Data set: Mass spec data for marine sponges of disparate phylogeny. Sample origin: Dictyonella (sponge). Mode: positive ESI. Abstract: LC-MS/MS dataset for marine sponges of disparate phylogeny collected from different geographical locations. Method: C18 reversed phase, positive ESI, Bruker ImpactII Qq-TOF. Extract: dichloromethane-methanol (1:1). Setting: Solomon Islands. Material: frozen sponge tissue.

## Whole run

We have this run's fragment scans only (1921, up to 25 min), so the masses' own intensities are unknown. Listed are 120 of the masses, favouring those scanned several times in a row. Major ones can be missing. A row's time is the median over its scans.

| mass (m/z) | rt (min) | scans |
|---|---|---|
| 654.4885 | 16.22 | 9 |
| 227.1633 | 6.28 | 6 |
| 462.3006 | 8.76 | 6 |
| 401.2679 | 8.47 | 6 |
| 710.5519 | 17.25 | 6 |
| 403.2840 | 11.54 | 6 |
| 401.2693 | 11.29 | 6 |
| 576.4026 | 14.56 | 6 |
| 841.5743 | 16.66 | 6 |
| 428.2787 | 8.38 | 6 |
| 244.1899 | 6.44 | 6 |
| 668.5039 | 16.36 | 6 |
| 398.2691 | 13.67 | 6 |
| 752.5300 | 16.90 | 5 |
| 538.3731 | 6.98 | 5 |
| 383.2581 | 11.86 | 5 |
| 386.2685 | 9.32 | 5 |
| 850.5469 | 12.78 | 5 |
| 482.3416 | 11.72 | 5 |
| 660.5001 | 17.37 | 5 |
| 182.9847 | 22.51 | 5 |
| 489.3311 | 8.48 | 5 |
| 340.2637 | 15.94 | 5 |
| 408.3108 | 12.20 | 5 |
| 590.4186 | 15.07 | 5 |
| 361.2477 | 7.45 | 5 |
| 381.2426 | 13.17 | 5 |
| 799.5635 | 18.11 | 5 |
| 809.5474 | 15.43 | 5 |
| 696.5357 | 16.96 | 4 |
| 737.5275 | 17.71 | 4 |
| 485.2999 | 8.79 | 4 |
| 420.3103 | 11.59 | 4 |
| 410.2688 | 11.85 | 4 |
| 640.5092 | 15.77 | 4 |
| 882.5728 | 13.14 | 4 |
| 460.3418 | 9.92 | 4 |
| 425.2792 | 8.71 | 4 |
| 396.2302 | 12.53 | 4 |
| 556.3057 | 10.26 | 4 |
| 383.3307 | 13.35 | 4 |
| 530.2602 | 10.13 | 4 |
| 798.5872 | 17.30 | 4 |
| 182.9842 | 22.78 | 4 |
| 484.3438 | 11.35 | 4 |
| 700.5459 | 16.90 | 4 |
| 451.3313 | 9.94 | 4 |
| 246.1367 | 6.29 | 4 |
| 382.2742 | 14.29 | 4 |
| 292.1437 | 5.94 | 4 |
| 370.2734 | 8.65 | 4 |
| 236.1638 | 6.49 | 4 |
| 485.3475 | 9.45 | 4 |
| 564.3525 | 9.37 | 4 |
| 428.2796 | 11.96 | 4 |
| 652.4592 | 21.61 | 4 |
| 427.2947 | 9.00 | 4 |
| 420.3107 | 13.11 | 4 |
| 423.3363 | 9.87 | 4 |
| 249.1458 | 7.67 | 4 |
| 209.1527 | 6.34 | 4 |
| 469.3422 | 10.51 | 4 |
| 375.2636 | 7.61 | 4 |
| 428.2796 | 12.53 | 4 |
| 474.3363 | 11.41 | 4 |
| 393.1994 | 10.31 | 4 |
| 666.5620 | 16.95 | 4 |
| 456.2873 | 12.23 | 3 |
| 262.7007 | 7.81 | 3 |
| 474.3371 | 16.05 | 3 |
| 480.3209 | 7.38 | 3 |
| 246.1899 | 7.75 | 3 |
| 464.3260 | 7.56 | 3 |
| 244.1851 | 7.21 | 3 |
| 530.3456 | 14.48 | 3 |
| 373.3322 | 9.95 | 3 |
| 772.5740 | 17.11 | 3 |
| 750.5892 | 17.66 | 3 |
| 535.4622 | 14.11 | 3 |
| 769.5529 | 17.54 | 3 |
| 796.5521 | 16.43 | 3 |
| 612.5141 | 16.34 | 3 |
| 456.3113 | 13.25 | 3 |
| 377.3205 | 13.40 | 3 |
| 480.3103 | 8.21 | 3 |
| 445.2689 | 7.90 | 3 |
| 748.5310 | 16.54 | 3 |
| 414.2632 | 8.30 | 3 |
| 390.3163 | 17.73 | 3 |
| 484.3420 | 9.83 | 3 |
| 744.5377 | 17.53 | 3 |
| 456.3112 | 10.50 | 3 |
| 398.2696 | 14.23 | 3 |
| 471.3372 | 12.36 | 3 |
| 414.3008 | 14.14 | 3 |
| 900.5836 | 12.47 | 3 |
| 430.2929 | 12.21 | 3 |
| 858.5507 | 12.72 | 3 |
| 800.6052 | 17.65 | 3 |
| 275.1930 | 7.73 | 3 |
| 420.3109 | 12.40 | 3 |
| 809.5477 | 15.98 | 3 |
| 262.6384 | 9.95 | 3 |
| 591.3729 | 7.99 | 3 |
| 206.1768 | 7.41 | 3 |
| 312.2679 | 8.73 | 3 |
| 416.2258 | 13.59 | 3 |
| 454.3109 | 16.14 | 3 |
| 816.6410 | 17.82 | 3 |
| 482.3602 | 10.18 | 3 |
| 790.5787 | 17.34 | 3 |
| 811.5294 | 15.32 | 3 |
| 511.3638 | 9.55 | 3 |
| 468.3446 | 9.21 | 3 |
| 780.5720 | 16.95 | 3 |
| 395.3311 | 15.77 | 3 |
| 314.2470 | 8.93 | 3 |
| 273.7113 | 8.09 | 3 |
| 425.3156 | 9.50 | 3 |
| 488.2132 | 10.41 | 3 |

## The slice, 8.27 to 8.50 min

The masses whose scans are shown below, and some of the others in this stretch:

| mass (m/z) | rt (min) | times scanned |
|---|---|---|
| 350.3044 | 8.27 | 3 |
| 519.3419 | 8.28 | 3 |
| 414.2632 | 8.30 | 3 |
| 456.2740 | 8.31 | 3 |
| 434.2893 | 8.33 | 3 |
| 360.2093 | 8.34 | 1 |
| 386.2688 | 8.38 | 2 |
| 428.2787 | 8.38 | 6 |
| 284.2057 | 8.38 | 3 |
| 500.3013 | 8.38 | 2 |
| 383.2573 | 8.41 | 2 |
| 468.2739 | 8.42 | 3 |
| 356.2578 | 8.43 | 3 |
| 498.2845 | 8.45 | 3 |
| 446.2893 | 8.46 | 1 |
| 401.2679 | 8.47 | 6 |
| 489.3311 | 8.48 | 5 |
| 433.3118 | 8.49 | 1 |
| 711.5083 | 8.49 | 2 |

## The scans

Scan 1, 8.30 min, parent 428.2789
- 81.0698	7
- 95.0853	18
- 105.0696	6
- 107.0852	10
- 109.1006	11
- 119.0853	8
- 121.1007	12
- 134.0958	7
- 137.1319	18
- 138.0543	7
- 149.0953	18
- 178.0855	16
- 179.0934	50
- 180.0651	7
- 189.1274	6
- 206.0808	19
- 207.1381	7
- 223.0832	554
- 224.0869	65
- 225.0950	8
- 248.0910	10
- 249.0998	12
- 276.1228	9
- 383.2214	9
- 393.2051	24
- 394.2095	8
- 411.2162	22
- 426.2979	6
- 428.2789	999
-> Ranked ion formulas (unconfirmed): C26H38NO4+ 0.43.

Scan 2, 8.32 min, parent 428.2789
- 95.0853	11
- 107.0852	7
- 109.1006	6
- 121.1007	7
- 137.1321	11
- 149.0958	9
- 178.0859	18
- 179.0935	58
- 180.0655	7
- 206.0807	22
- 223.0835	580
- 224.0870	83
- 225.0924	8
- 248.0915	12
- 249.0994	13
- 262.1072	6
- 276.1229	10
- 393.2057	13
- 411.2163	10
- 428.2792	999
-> Ranked ion formulas (unconfirmed): C26H38NO4+ 0.52. The first would be C26H37NO4 as [M+H]+.

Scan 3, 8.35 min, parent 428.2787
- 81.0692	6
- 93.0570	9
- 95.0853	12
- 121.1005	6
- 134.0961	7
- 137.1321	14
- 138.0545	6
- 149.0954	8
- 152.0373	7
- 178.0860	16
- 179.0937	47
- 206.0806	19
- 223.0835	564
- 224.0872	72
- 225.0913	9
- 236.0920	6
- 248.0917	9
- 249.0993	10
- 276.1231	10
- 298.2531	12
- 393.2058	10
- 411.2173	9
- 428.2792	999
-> Ranked ion formulas (unconfirmed): C26H38NO4+ 0.42.

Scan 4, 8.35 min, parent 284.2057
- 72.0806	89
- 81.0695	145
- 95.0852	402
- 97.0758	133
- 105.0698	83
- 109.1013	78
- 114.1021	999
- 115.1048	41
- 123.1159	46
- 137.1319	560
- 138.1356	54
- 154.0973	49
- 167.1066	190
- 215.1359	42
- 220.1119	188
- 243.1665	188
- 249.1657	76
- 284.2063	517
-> Small ions: 109.1013 C8H13+, 97.0758 C5H9N2+, 95.0852 C7H11+, 81.0695 C6H9+, 72.0806 C4H10N+.

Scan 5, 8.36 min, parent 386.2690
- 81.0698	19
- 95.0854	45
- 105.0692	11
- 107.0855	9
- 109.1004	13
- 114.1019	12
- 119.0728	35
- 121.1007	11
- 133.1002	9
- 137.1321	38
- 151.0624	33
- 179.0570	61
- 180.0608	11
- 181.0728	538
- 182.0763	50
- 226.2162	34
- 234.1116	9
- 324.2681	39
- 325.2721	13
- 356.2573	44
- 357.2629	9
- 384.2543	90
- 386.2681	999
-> Best ion formula, uncertain: C24H36NO3+. Estimated probability 0.51.
Annotated peaks:
m/z 95.0854 C7H11+
m/z 226.2162 C14H28NO+
m/z 324.2681 C23H34N+ (CH2O3 lost)
m/z 356.2573 C23H34NO2+ (CH2O lost)
m/z 386.2681 precursor

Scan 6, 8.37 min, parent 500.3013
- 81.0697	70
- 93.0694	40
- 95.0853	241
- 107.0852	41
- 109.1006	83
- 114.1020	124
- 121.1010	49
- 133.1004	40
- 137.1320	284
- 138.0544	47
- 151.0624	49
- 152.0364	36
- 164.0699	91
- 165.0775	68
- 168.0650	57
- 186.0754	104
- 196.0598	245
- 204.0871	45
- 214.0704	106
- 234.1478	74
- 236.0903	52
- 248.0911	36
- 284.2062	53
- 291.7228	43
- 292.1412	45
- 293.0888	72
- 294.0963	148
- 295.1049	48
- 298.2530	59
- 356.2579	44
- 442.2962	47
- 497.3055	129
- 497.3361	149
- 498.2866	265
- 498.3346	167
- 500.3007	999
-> Small ions: 107.0852 C8H11+, 95.0853 C7H11+, 81.0697 C6H9+. Ranked ion formulas (unconfirmed): C29H42NO6+ 0.34.

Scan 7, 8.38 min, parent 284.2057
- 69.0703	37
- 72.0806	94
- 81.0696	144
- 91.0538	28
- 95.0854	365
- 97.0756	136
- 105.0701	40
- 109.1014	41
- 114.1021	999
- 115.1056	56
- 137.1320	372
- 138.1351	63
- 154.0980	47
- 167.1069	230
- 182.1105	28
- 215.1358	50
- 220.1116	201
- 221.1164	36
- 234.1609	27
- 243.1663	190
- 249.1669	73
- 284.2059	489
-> Small ions: 95.0854 C7H11+, 81.0696 C6H9+, 72.0806 C4H10N+.

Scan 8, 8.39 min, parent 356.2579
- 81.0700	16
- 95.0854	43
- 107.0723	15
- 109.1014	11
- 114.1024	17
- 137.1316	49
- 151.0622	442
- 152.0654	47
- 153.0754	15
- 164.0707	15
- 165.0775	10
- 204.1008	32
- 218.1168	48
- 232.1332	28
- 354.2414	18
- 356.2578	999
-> Ranked ion formulas (unconfirmed): C23H34NO2+ 0.80. The first would be C23H33NO2 as [M+H]+. Under C23H34NO2+: peaks explained: 232.1332 C14H18NO2+, 218.1168 C13H16NO2+, 204.1008 C12H14NO2+, 95.0854 C7H11+.

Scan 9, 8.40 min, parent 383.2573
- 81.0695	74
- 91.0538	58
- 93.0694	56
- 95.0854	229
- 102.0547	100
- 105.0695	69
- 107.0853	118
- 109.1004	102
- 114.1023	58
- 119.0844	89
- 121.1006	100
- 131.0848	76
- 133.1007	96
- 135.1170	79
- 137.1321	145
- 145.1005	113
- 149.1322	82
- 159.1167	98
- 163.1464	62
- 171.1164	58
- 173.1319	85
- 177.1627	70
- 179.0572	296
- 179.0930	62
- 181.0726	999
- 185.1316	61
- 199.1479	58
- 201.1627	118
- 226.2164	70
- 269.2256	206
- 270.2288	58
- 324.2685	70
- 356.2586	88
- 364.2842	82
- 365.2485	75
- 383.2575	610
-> Best ion formula, uncertain: C25H35O3+.

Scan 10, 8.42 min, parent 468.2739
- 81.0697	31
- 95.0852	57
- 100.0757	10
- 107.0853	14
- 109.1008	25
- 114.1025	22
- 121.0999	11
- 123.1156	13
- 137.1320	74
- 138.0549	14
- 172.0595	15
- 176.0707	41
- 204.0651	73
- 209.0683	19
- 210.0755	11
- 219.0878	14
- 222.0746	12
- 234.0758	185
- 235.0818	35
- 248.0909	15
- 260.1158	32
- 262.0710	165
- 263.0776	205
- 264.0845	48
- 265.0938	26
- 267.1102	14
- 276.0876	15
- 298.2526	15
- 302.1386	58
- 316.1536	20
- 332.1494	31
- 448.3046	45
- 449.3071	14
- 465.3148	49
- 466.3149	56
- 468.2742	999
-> Best ion formula, uncertain: C26H39NNaO5+. Another ion of the same compound would help confirm this. Estimated probability 0.59.
Annotated peaks:
m/z 81.0697 C6H9+
m/z 95.0852 C7H11+
m/z 100.0757 C5H10NO+
m/z 107.0853 C8H11+
m/z 109.1008 C8H13+
m/z 138.0549 C7H8NO2+
m/z 172.0595 C7H10NO4+
m/z 176.0707 C10H10NO2+
m/z 204.0651 C11H10NO3+
m/z 210.0755 C10H12NO4+
m/z 234.0758 C12H12NO4+
m/z 262.0710 C13H12NO5+
m/z 276.0876 C14H14NO5+
m/z 468.2742 precursor

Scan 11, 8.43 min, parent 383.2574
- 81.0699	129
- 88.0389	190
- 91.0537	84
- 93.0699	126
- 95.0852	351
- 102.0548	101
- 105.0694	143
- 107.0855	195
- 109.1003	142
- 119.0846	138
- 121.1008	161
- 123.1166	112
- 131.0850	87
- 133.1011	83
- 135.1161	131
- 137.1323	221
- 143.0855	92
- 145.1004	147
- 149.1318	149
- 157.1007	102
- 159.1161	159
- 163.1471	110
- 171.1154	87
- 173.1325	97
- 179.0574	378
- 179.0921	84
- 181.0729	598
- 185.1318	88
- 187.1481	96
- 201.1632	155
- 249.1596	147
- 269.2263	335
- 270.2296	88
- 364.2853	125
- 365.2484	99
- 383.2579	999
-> Best ion formula, uncertain: C25H35O3+. Estimated probability 0.77.
Annotated peaks:
m/z 81.0699 C6H9+
m/z 91.0537 C7H7+
m/z 93.0699 C7H9+
m/z 95.0852 C7H11+
m/z 105.0694 C8H9+
m/z 107.0855 C8H11+
m/z 109.1003 C8H13+
m/z 119.0846 C9H11+
m/z 131.0850 C10H11+
m/z 133.1011 C10H13+
m/z 135.1161 C10H15+
m/z 143.0855 C11H11+
m/z 145.1004 C11H13+
m/z 149.1318 C11H17+
m/z 157.1007 C12H13+
m/z 159.1161 C12H15+
m/z 163.1471 C12H19+
m/z 171.1154 C13H15+
m/z 173.1325 C13H17+
m/z 185.1318 C14H17+
m/z 187.1481 C14H19+
m/z 201.1632 C15H21+
m/z 269.2263 C20H29+
m/z 365.2484 C25H33O2+ (H2O lost)
m/z 383.2579 precursor

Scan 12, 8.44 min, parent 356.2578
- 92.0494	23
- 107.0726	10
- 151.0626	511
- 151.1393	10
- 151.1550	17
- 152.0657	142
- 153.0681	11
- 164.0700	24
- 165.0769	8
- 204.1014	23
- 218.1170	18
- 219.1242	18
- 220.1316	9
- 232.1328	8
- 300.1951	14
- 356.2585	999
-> Ranked ion formulas (unconfirmed): C23H34NO2+ 0.60. The first would be C23H33NO2 as [M+H]+. Under C23H34NO2+: peaks explained: 204.1014 C12H14NO2+, 164.0700 C9H10NO2+, 92.0494 C6H6N+.

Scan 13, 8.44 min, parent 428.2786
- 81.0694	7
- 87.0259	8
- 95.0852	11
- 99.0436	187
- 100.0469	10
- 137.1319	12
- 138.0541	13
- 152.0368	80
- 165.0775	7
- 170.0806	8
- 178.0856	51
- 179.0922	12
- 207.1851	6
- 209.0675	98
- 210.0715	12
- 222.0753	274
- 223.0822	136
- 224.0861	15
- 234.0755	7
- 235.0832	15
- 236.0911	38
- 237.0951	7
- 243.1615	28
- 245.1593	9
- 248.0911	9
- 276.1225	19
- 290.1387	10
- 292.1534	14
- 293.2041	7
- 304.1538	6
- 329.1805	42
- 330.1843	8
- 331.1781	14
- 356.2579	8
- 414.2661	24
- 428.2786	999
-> Best ion formula, uncertain: C26H38NO4+. Another ion of the same compound would help confirm this. Estimated probability 0.78.
Annotated peaks:
m/z 95.0852 C7H11+
m/z 99.0436 C5H7O2+
m/z 138.0541 C7H8NO2+
m/z 178.0856 C10H12NO2+
m/z 222.0753 C11H12NO4+
m/z 236.0911 C12H14NO4+
m/z 276.1225 C15H18NO4+
m/z 292.1534 C16H22NO4+
m/z 414.2661 C25H36NO4+ (CH2 lost)
m/z 428.2786 precursor

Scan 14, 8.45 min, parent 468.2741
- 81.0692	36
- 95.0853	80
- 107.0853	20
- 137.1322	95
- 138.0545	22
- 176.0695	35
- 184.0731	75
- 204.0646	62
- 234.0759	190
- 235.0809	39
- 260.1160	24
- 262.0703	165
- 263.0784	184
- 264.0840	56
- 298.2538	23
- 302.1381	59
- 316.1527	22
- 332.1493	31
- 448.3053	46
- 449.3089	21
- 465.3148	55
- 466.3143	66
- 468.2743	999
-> Small ions: 107.0853 C8H11+, 95.0853 C7H11+. Ranked ion formulas (unconfirmed): C21H43NO8P+ 0.09.

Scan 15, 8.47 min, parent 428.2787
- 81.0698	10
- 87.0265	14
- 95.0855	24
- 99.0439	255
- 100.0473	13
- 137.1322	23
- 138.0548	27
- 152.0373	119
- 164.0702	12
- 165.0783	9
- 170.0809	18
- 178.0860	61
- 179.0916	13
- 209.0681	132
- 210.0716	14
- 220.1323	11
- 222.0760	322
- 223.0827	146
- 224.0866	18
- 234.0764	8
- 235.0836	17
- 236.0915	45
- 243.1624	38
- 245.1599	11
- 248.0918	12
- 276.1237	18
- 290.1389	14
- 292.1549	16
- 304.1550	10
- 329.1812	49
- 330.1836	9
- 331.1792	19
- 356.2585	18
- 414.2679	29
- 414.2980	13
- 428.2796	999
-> Best ion formula, uncertain: C26H38NO4+. Another ion of the same compound would help confirm this. Estimated probability 0.78.
Annotated peaks:
m/z 95.0855 C7H11+
m/z 99.0439 C5H7O2+
m/z 138.0548 C7H8NO2+
m/z 170.0809 C8H12NO3+
m/z 178.0860 C10H12NO2+
m/z 222.0760 C11H12NO4+
m/z 236.0915 C12H14NO4+
m/z 276.1237 C15H18NO4+
m/z 290.1389 C16H20NO4+
m/z 292.1549 C16H22NO4+
m/z 356.2585 C23H34NO2+ (C3H4O2 lost)
m/z 428.2796 precursor

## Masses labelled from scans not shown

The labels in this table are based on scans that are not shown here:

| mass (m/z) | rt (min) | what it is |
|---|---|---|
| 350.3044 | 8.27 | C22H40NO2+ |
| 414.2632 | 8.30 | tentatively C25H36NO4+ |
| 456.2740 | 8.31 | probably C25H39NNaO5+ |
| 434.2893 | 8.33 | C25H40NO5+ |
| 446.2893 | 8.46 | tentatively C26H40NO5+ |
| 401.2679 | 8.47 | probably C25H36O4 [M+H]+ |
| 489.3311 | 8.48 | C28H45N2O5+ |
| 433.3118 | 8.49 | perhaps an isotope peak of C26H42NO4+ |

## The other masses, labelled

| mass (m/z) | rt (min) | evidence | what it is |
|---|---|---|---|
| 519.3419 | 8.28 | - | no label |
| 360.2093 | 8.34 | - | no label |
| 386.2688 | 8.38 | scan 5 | tentatively C24H36NO3+ |
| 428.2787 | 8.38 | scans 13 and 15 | tentatively C26H38NO4+ |
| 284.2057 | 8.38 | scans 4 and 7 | no label |
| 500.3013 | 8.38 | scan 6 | no label |
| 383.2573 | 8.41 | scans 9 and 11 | tentatively C25H35O3+ |
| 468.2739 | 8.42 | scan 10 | tentatively C26H39NNaO5+ |
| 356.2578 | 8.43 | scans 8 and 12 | no label |
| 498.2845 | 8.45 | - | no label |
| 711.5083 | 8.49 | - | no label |